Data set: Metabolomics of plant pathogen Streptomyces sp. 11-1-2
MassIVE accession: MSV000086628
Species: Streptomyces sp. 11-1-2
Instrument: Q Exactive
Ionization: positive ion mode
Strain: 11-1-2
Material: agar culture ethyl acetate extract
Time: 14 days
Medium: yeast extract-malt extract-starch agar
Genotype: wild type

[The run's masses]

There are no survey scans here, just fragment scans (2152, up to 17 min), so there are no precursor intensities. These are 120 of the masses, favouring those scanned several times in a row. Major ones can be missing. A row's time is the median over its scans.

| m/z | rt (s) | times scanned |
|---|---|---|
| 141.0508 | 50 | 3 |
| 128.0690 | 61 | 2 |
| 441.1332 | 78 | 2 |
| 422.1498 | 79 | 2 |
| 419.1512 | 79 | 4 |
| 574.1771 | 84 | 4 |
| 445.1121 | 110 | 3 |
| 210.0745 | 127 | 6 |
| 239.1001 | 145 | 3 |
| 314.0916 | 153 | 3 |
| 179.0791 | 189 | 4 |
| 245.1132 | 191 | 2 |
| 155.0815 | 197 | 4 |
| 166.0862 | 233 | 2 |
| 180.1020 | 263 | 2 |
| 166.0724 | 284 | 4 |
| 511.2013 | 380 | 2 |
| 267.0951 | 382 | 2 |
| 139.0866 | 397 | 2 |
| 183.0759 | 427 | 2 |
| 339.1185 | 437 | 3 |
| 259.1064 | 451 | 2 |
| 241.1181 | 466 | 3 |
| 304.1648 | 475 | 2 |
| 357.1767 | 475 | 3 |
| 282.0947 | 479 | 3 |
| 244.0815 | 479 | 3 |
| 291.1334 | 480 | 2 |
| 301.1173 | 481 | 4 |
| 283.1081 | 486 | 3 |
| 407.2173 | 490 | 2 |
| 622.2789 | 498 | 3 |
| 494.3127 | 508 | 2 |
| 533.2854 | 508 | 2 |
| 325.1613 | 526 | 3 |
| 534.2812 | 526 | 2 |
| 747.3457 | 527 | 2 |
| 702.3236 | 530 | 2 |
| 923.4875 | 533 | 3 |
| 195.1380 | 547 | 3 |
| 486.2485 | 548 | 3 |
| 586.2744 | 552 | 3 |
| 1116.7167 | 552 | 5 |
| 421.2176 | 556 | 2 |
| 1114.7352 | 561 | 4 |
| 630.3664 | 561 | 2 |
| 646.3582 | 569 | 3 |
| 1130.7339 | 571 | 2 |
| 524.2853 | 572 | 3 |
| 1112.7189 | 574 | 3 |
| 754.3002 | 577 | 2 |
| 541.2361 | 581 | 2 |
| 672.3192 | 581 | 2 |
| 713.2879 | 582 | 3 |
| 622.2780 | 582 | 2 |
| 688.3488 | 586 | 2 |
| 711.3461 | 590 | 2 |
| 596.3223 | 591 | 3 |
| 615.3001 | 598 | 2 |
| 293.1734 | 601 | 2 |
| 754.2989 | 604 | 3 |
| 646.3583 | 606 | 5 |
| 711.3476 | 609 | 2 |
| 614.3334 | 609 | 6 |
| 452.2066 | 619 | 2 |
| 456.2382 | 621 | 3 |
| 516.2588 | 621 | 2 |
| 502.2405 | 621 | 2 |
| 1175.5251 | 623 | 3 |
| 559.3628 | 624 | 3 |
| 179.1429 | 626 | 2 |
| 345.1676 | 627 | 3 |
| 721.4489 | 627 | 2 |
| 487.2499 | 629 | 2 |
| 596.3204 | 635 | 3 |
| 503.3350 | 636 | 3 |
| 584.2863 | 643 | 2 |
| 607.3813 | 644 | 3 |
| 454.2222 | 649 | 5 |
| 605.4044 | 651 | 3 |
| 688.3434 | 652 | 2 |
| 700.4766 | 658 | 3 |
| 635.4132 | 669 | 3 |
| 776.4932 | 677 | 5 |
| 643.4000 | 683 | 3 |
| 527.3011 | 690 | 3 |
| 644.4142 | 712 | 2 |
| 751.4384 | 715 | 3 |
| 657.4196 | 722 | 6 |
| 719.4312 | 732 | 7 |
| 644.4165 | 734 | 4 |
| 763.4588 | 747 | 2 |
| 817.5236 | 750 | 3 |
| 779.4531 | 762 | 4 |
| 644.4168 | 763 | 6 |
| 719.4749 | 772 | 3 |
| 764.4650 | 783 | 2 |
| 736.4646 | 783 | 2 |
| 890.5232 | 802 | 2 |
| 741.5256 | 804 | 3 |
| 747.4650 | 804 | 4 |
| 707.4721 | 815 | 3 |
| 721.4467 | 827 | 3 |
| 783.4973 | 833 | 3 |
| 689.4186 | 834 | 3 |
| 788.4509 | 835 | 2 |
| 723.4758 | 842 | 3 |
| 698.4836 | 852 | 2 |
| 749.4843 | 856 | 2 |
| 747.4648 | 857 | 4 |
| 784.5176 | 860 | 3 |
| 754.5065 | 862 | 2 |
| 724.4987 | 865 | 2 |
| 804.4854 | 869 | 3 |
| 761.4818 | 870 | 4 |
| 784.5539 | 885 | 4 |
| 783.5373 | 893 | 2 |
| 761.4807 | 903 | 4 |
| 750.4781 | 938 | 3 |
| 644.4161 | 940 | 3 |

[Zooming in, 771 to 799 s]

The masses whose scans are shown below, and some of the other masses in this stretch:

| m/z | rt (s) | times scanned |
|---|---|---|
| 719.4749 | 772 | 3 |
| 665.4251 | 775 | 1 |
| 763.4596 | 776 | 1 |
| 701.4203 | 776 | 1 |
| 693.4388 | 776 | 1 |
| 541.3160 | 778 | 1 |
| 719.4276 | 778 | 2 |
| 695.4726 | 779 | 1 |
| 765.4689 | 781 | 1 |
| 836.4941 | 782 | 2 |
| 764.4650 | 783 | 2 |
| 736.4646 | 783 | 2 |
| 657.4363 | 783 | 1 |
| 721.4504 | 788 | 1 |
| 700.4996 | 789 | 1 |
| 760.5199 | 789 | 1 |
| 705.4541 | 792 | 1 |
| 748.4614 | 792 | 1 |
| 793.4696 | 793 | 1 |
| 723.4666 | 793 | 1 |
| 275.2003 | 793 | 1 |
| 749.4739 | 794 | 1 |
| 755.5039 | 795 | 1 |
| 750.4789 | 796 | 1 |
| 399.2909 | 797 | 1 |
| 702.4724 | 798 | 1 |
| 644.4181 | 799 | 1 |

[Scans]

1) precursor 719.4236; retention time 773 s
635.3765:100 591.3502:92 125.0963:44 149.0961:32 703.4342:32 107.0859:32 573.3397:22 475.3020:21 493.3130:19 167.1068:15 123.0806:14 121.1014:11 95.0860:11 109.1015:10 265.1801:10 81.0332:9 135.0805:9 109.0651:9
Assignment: Low-mass fragments fit 149.0961 C10H13O+, 135.0805 C9H11O+, 125.0963 C8H13O+, 123.0806 C8H11O+, 121.1014 C9H13+, 109.1015 C8H13+, 109.0651 C7H9O+, 107.0859 C8H11+, 95.0860 C7H11+, 81.0332 C5H5O+.

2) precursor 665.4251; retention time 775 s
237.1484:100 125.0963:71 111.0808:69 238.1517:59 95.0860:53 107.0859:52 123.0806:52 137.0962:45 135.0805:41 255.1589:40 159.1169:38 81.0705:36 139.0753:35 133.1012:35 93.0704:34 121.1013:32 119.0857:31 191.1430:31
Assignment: Ion formula probably C37H61O10+. (p = 0.79).
Peak formulas, by exact mass: 255.1589 = C14H23O4+; 237.1484 = C14H21O3+; 191.1430 = C13H19O+; 159.1169 = C12H15+; 139.0753 = C8H11O2+; 137.0962 = C9H13O+; 135.0805 = C9H11O+; 133.1012 = C10H13+; 125.0963 = C8H13O+; 123.0806 = C8H11O+; 121.1013 = C9H13+; 119.0857 = C9H11+; 111.0808 = C7H11O+; 107.0859 = C8H11+; 95.0860 = C7H11+; 93.0704 = C7H9+; 81.0705 = C6H9+

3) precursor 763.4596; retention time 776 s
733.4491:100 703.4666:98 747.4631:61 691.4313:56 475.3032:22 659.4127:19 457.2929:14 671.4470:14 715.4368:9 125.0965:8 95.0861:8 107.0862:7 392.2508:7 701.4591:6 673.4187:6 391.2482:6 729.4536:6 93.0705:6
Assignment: Ion formula probably C40H68NaO12+. Another ion of the same compound would help confirm this.

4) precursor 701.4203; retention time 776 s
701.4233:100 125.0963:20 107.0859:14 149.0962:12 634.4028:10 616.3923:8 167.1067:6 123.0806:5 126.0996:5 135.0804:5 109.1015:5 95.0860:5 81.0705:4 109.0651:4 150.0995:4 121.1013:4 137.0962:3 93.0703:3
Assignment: Low-mass fragments fit 149.0962 C10H13O+, 137.0962 C9H13O+, 135.0804 C9H11O+, 125.0963 C8H13O+, 123.0806 C8H11O+, 121.1013 C9H13+, 109.1015 C8H13+, 109.0651 C7H9O+, 107.0859 C8H11+, 95.0860 C7H11+, 93.0703 C7H9+, 81.0705 C6H9+. Candidate ion formulas, none certain: C47H57O5+ 0.34.

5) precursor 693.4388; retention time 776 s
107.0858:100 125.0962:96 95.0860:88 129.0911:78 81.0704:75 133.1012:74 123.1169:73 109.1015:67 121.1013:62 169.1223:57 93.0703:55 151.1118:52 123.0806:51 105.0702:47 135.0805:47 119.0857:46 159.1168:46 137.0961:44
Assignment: Low-mass fragments fit 169.1223 C10H17O2+, 159.1168 C12H15+, 151.1118 C10H15O+, 137.0961 C9H13O+, 135.0805 C9H11O+, 133.1012 C10H13+, 129.0911 C7H13O2+, 125.0962 C8H13O+, 123.1169 C9H15+, 123.0806 C8H11O+, 121.1013 C9H13+, 119.0857 C9H11+, 109.1015 C8H13+, 107.0858 C8H11+, 105.0702 C8H9+, 95.0860 C7H11+, 93.0703 C7H9+, 81.0704 C6H9+.

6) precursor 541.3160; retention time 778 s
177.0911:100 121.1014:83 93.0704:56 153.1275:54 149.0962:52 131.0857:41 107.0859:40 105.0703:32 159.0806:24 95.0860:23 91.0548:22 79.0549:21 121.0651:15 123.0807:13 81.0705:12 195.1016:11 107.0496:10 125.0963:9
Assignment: Ion formula probably C32H45O7+. (p = 0.86).
Peak formulas, by exact mass: 195.1016 = C11H15O3+; 177.0911 = C11H13O2+; 159.0806 = C11H11O+; 153.1275 = C10H17O+; 149.0962 = C10H13O+; 131.0857 = C10H11+; 125.0963 = C8H13O+; 123.0807 = C8H11O+; 121.1014 = C9H13+; 121.0651 = C8H9O+; 107.0859 = C8H11+; 107.0496 = C7H7O+; 105.0703 = C8H9+; 95.0860 = C7H11+; 93.0704 = C7H9+; 91.0548 = C7H7+; 81.0705 = C6H9+; 79.0549 = C6H7+

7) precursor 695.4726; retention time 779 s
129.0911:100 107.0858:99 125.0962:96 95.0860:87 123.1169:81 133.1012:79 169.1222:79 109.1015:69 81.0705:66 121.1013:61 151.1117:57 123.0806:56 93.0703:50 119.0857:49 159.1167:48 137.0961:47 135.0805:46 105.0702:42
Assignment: Ion formula probably C39H67O10+. (p = 0.79).
Possible structures for C39H66O10 [M+H]+ (probability): 4% CC1CC(C)C(O)(CO)OC1C1CC(C)C(C2(C)CCC(C3(C)CC(C)C4(OC(CC5CCC(C)C(C(C)C(=O)O)O5)CCC4C)O3)O2)O1; 4% COC1CC(CC2CCC(C)C(C(C)C(=O)O)O2)OC2(OC(C)(C3CCC(C)(C4OC(C5OC(O)C(C)CC5C)CC4C)O3)CC2C)C1C; 4% CC(=CC(C)C(=O)O)CCC(O)CC1CC(O)C(C)C2(O1)OC(C)(C1CCC(C)(C3OC(C4OC(CO)C(C)CC4C)CC3C)O1)CC2C; 88% something else
Peak formulas, by exact mass: 169.1222 = C10H17O2+; 159.1167 = C12H15+; 151.1117 = C10H15O+; 137.0961 = C9H13O+; 135.0805 = C9H11O+; 133.1012 = C10H13+; 129.0911 = C7H13O2+; 125.0962 = C8H13O+; 123.1169 = C9H15+; 123.0806 = C8H11O+; 121.1013 = C9H13+; 119.0857 = C9H11+; 109.1015 = C8H13+; 107.0858 = C8H11+; 105.0702 = C8H9+; 95.0860 = C7H11+; 93.0703 = C7H9+; 81.0705 = C6H9+

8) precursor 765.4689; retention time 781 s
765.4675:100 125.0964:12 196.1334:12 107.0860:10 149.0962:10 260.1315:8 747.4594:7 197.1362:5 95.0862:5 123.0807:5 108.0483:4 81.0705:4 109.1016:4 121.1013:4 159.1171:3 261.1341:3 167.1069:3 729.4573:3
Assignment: Neutral losses: H2O to 747.4594. Low-mass fragments fit 167.1069 C10H15O2+, 159.1171 C12H15+, 149.0962 C10H13O+, 125.0964 C8H13O+, 123.0807 C8H11O+, 121.1013 C9H13+, 109.1016 C8H13+, 107.0860 C8H11+, 95.0862 C7H11+, 81.0705 C6H9+.

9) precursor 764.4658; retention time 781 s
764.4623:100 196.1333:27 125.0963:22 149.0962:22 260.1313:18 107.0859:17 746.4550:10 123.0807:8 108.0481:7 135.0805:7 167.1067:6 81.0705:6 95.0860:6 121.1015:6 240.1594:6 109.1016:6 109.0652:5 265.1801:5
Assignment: Low-mass fragments fit 149.0962 C10H13O+, 135.0805 C9H11O+, 125.0963 C8H13O+, 123.0807 C8H11O+, 121.1015 C9H13+, 109.1016 C8H13+, 109.0652 C7H9O+, 107.0859 C8H11+, 95.0860 C7H11+.

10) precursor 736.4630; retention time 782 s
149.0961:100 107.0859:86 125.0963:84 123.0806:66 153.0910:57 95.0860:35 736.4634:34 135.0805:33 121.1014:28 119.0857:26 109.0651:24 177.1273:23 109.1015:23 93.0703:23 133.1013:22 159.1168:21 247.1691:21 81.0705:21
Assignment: Ion formula probably C40H66NO11+. (p = 0.79).
Peak formulas, by exact mass: 736.4634 = C40H66NO11+ (precursor); 247.1691 = C16H23O2+; 177.1273 = C12H17O+; 159.1168 = C12H15+; 153.0910 = C9H13O2+; 149.0961 = C10H13O+; 135.0805 = C9H11O+; 133.1013 = C10H13+; 125.0963 = C8H13O+; 123.0806 = C8H11O+; 121.1014 = C9H13+; 119.0857 = C9H11+; 109.1015 = C8H13+; 109.0651 = C7H9O+; 107.0859 = C8H11+; 95.0860 = C7H11+; 93.0703 = C7H9+; 81.0705 = C6H9+

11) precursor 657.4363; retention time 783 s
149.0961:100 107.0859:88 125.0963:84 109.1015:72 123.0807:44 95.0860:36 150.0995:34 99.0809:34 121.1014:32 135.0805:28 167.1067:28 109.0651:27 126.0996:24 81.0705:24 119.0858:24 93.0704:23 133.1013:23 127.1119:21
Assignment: Tentatively C=CC=CCCC1OC2CCC3(C)OC4C(O)CC5(C)OC(CCC=C(C)C(C)=CC=O)C(C)CC5OC4CC3OC2CCC1(C)O or a related isomer (C39H60O8, [M+H]+). (p = 0.51).
Possible structures for C39H60O8 [M+H]+ (probability): 21% C=CC=CCCC1OC2CCC3(C)OC4C(O)CC5(C)OC(CCC=C(C)C(C)=CC=O)C(C)CC5OC4CC3OC2CCC1(C)O; 10% C=CC=CCCC1CC(C)(O)CC2OC3CC4OC5CC(C)C(CCC=C(C)C(C)=CC=O)OC5(C)CC(O)C4OC3(C)CCC2O1; 69% something else
Peak formulas, by exact mass: 167.1067 = C10H15O2+; 149.0961 = C10H13O+; 135.0805 = C9H11O+; 133.1013 = C10H13+; 127.1119 = C8H15O+; 125.0963 = C8H13O+; 123.0807 = C8H11O+; 121.1014 = C9H13+; 119.0858 = C9H11+; 109.1015 = C8H13+; 109.0651 = C7H9O+; 107.0859 = C8H11+; 99.0809 = C6H11O+; 95.0860 = C7H11+; 93.0704 = C7H9+; 81.0705 = C6H9+

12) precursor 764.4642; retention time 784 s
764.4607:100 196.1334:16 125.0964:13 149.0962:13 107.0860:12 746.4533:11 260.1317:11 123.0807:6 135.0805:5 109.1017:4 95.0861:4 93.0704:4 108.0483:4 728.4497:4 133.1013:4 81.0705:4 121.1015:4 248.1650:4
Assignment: Low-mass fragments fit 149.0962 C10H13O+, 135.0805 C9H11O+, 133.1013 C10H13+, 125.0964 C8H13O+, 123.0807 C8H11O+, 121.1015 C9H13+, 109.1017 C8H13+, 107.0860 C8H11+, 95.0861 C7H11+, 93.0704 C7H9+, 81.0705 C6H9+.

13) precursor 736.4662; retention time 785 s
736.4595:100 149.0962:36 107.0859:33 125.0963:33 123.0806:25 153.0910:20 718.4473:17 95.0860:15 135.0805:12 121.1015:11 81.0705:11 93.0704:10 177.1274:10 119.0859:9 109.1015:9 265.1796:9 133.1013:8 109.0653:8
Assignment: Candidate ion formulas, none certain: C37H70NO11S+ 0.70. Under C37H70NO11S+: fragment formulas: 265.1796 C16H25O3+, 177.1274 C12H17O+, 153.0910 C9H13O2+, 149.0962 C10H13O+, 135.0805 C9H11O+, 133.1013 C10H13+, 125.0963 C8H13O+, 123.0806 C8H11O+, 121.1015 C9H13+, 119.0859 C9H11+, 109.1015 C8H13+, 109.0653 C7H9O+, 107.0859 C8H11+, 95.0860 C7H11+, 93.0704 C7H9+, 81.0705 C6H9+.

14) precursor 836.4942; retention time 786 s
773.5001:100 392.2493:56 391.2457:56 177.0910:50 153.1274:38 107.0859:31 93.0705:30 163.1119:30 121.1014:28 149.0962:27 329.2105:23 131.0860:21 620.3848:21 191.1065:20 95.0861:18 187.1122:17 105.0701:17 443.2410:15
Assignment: Low-mass fragments fit 163.1119 C11H15O+, 153.1274 C10H17O+, 149.0962 C10H13O+, 131.0860 C10H11+, 121.1014 C9H13+, 107.0859 C8H11+, 105.0701 C8H9+, 95.0861 C7H11+, 93.0705 C7H9+.

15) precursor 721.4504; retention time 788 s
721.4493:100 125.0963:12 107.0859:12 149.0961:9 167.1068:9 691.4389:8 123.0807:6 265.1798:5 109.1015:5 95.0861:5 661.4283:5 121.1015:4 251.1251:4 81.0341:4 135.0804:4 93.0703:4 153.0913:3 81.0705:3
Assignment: Low-mass fragments fit 153.0913 C9H13O2+, 149.0961 C10H13O+, 135.0804 C9H11O+, 125.0963 C8H13O+, 123.0807 C8H11O+, 121.1015 C9H13+, 109.1015 C8H13+, 107.0859 C8H11+, 95.0861 C7H11+, 93.0703 C7H9+. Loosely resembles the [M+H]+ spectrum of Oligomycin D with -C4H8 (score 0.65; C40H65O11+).

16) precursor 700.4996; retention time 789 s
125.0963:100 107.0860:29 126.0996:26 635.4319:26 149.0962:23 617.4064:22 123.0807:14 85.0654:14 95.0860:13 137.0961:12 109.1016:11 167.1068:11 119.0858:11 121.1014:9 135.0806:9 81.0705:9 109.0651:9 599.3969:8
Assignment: Low-mass fragments fit 149.0962 C10H13O+, 137.0961 C9H13O+, 135.0806 C9H11O+, 125.0963 C8H13O+, 123.0807 C8H11O+, 121.1014 C9H13+, 119.0858 C9H11+, 109.1016 C8H13+, 109.0651 C7H9O+, 107.0860 C8H11+, 95.0860 C7H11+, 85.0654 C5H9O+. Candidate ion formulas, none certain: C38H70NO10+ 0.49.

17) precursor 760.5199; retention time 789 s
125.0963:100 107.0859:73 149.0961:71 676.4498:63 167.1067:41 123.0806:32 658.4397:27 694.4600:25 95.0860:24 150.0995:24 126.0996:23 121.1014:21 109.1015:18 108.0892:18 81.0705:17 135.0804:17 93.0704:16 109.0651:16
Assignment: Ion formula probably C40H74NO12+. (p = 0.61).
Peak formulas, by exact mass: 167.1067 = C10H15O2+; 149.0961 = C10H13O+; 135.0804 = C9H11O+; 125.0963 = C8H13O+; 123.0806 = C8H11O+; 121.1014 = C9H13+; 109.1015 = C8H13+; 109.0651 = C7H9O+; 107.0859 = C8H11+; 95.0860 = C7H11+; 93.0704 = C7H9+; 81.0705 = C6H9+

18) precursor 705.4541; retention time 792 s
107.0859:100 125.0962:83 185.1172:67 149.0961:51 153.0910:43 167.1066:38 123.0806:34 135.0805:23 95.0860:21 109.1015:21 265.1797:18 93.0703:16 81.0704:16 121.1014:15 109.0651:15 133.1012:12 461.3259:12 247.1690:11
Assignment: Ion formula probably C40H65O10+. (p = 0.61).
Peak formulas, by exact mass: 461.3259 = C28H45O5+; 265.1797 = C16H25O3+; 247.1690 = C16H23O2+; 185.1172 = C10H17O3+; 167.1066 = C10H15O2+; 153.0910 = C9H13O2+; 149.0961 = C10H13O+; 135.0805 = C9H11O+; 133.1012 = C10H13+; 125.0962 = C8H13O+; 123.0806 = C8H11O+; 121.1014 = C9H13+; 109.1015 = C8H13+; 109.0651 = C7H9O+; 107.0859 = C8H11+; 95.0860 = C7H11+; 93.0703 = C7H9+; 81.0704 = C6H9+

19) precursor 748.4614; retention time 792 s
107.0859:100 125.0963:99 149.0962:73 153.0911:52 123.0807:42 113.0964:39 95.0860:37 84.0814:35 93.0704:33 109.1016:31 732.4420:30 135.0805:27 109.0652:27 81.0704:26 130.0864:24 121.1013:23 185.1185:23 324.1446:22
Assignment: Low-mass fragments fit 149.0962 C10H13O+, 135.0805 C9H11O+, 130.0864 C6H12NO2+, 125.0963 C8H13O+, 123.0807 C8H11O+, 121.1013 C9H13+, 113.0964 C7H13O+, 109.1016 C8H13+, 109.0652 C7H9O+, 107.0859 C8H11+, 95.0860 C7H11+, 93.0704 C7H9+, 81.0704 C6H9+. Candidate ion formulas, none certain: C41H66NO11+ 0.08.

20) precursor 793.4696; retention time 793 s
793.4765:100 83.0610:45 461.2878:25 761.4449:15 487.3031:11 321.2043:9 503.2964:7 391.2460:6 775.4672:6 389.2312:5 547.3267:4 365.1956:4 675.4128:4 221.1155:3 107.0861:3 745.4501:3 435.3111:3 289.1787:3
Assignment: Neutral losses: CH4O to 761.4449. Low-mass fragments fit 107.0861 C8H11+, 83.0610 C4H7N2+.

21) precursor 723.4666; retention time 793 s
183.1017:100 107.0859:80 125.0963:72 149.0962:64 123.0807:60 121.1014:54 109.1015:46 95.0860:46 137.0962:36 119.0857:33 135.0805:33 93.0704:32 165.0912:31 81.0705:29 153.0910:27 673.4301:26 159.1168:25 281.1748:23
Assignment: Ion formula probably C40H67O11+. (p = 0.59).
Peak formulas, by exact mass: 281.1748 = C16H25O4+; 183.1017 = C10H15O3+; 165.0912 = C10H13O2+; 159.1168 = C12H15+; 153.0910 = C9H13O2+; 149.0962 = C10H13O+; 137.0962 = C9H13O+; 135.0805 = C9H11O+; 125.0963 = C8H13O+; 123.0807 = C8H11O+; 121.1014 = C9H13+; 119.0857 = C9H11+; 109.1015 = C8H13+; 107.0859 = C8H11+; 95.0860 = C7H11+; 93.0704 = C7H9+; 81.0705 = C6H9+

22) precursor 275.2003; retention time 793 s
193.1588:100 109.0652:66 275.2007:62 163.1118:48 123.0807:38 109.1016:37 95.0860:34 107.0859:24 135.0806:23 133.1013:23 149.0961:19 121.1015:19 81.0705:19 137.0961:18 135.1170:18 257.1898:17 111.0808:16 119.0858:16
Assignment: Ion C18H27O2+, likely [M+H]+ of C18H26O2; structure open. (p = 0.72).
Peak formulas, by exact mass: 275.2007 = C18H27O2+ (precursor); 257.1898 = C18H25O+ (H2O lost); 193.1588 = C13H21O+ (C5H6O lost); 163.1118 = C11H15O+; 149.0961 = C10H13O+; 137.0961 = C9H13O+; 135.1170 = C10H15+; 135.0806 = C9H11O+; 133.1013 = C10H13+; 123.0807 = C8H11O+; 121.1015 = C9H13+; 119.0858 = C9H11+; 111.0808 = C7H11O+; 109.1016 = C8H13+; 109.0652 = C7H9O+; 107.0859 = C8H11+; 95.0860 = C7H11+; 81.0705 = C6H9+

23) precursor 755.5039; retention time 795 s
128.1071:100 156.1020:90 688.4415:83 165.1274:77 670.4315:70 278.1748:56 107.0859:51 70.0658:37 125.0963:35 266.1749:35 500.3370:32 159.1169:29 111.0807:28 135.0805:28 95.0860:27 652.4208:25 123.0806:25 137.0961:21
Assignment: Low-mass fragments fit 165.1274 C11H17O+, 159.1169 C12H15+, 156.1020 C8H14NO2+, 137.0961 C9H13O+, 135.0805 C9H11O+, 128.1071 C7H14NO+, 125.0963 C8H13O+, 123.0806 C8H11O+, 111.0807 C7H11O+, 107.0859 C8H11+, 95.0860 C7H11+.

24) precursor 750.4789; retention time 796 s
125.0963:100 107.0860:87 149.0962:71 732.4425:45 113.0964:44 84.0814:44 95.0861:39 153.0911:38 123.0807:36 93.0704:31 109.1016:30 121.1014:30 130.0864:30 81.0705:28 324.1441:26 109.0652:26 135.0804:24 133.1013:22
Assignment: Candidate ion formulas, none certain: C41H68NO11+ 0.71. The first would be C41H67NO11 as [M+H]+. Under C41H68NO11+: fragments: 324.1441 C16H22NO6+, 153.0911 C9H13O2+, 149.0962 C10H13O+, 135.0804 C9H11O+, 133.1013 C10H13+, 130.0864 C6H12NO2+, 125.0963 C8H13O+, 123.0807 C8H11O+, 121.1014 C9H13+, 113.0964 C7H13O+, 109.1016 C8H13+, 109.0652 C7H9O+, 107.0860 C8H11+, 95.0861 C7H11+, 93.0704 C7H9+, 84.0814 C5H10N+, 81.0705 C6H9+.

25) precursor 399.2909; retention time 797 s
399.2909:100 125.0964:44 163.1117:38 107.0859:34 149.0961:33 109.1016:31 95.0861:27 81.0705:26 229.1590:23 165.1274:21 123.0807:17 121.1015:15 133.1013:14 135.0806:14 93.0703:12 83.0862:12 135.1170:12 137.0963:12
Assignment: Low-mass fragments fit 165.1274 C11H17O+, 163.1117 C11H15O+, 149.0961 C10H13O+, 137.0963 C9H13O+, 135.1170 C10H15+, 135.0806 C9H11O+, 133.1013 C10H13+, 125.0964 C8H13O+, 123.0807 C8H11O+, 121.1015 C9H13+, 109.1016 C8H13+, 107.0859 C8H11+, 95.0861 C7H11+, 93.0703 C7H9+.

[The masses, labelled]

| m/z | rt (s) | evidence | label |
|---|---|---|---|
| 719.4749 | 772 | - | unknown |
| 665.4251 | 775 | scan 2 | tentatively C37H61O10+ |
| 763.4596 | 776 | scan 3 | tentatively C40H68NaO12+ |
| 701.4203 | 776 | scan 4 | unknown |
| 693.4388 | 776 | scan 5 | unknown |
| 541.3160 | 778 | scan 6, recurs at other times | tentatively C32H45O7+ (perhaps background, or a peak's tail) |
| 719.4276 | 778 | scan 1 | unknown |
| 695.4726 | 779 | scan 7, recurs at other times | tentatively C39H67O10+ (perhaps background, or a peak's tail) |
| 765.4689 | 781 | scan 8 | unknown |
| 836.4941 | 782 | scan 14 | unknown |
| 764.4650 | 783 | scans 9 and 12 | unknown |
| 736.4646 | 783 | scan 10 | tentatively C40H66NO11+ |
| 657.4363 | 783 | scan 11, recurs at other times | tentatively C=CC=CCCC1OC2CCC3(C)OC4C(O)CC5(C)OC(CCC=C(C)C(C)=CC=O)C(C)CC5OC4CC3OC2CCC1(C)O or an isomer, C39H60O8 [M+H]+ (perhaps background, or a peak's tail) |
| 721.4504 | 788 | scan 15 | unknown |
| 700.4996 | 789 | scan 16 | unknown |
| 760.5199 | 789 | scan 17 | tentatively C40H74NO12+ |
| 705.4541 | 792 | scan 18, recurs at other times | tentatively C40H65O10+ (perhaps background, or a peak's tail) |
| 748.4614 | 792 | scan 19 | unknown |
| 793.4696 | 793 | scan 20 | unknown |
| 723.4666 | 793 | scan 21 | tentatively C40H67O11+ |
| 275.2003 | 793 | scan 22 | probably C18H26O2 [M+H]+ |
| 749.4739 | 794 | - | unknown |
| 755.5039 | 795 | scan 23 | unknown |
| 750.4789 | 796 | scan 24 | unknown |
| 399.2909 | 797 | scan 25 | unknown |
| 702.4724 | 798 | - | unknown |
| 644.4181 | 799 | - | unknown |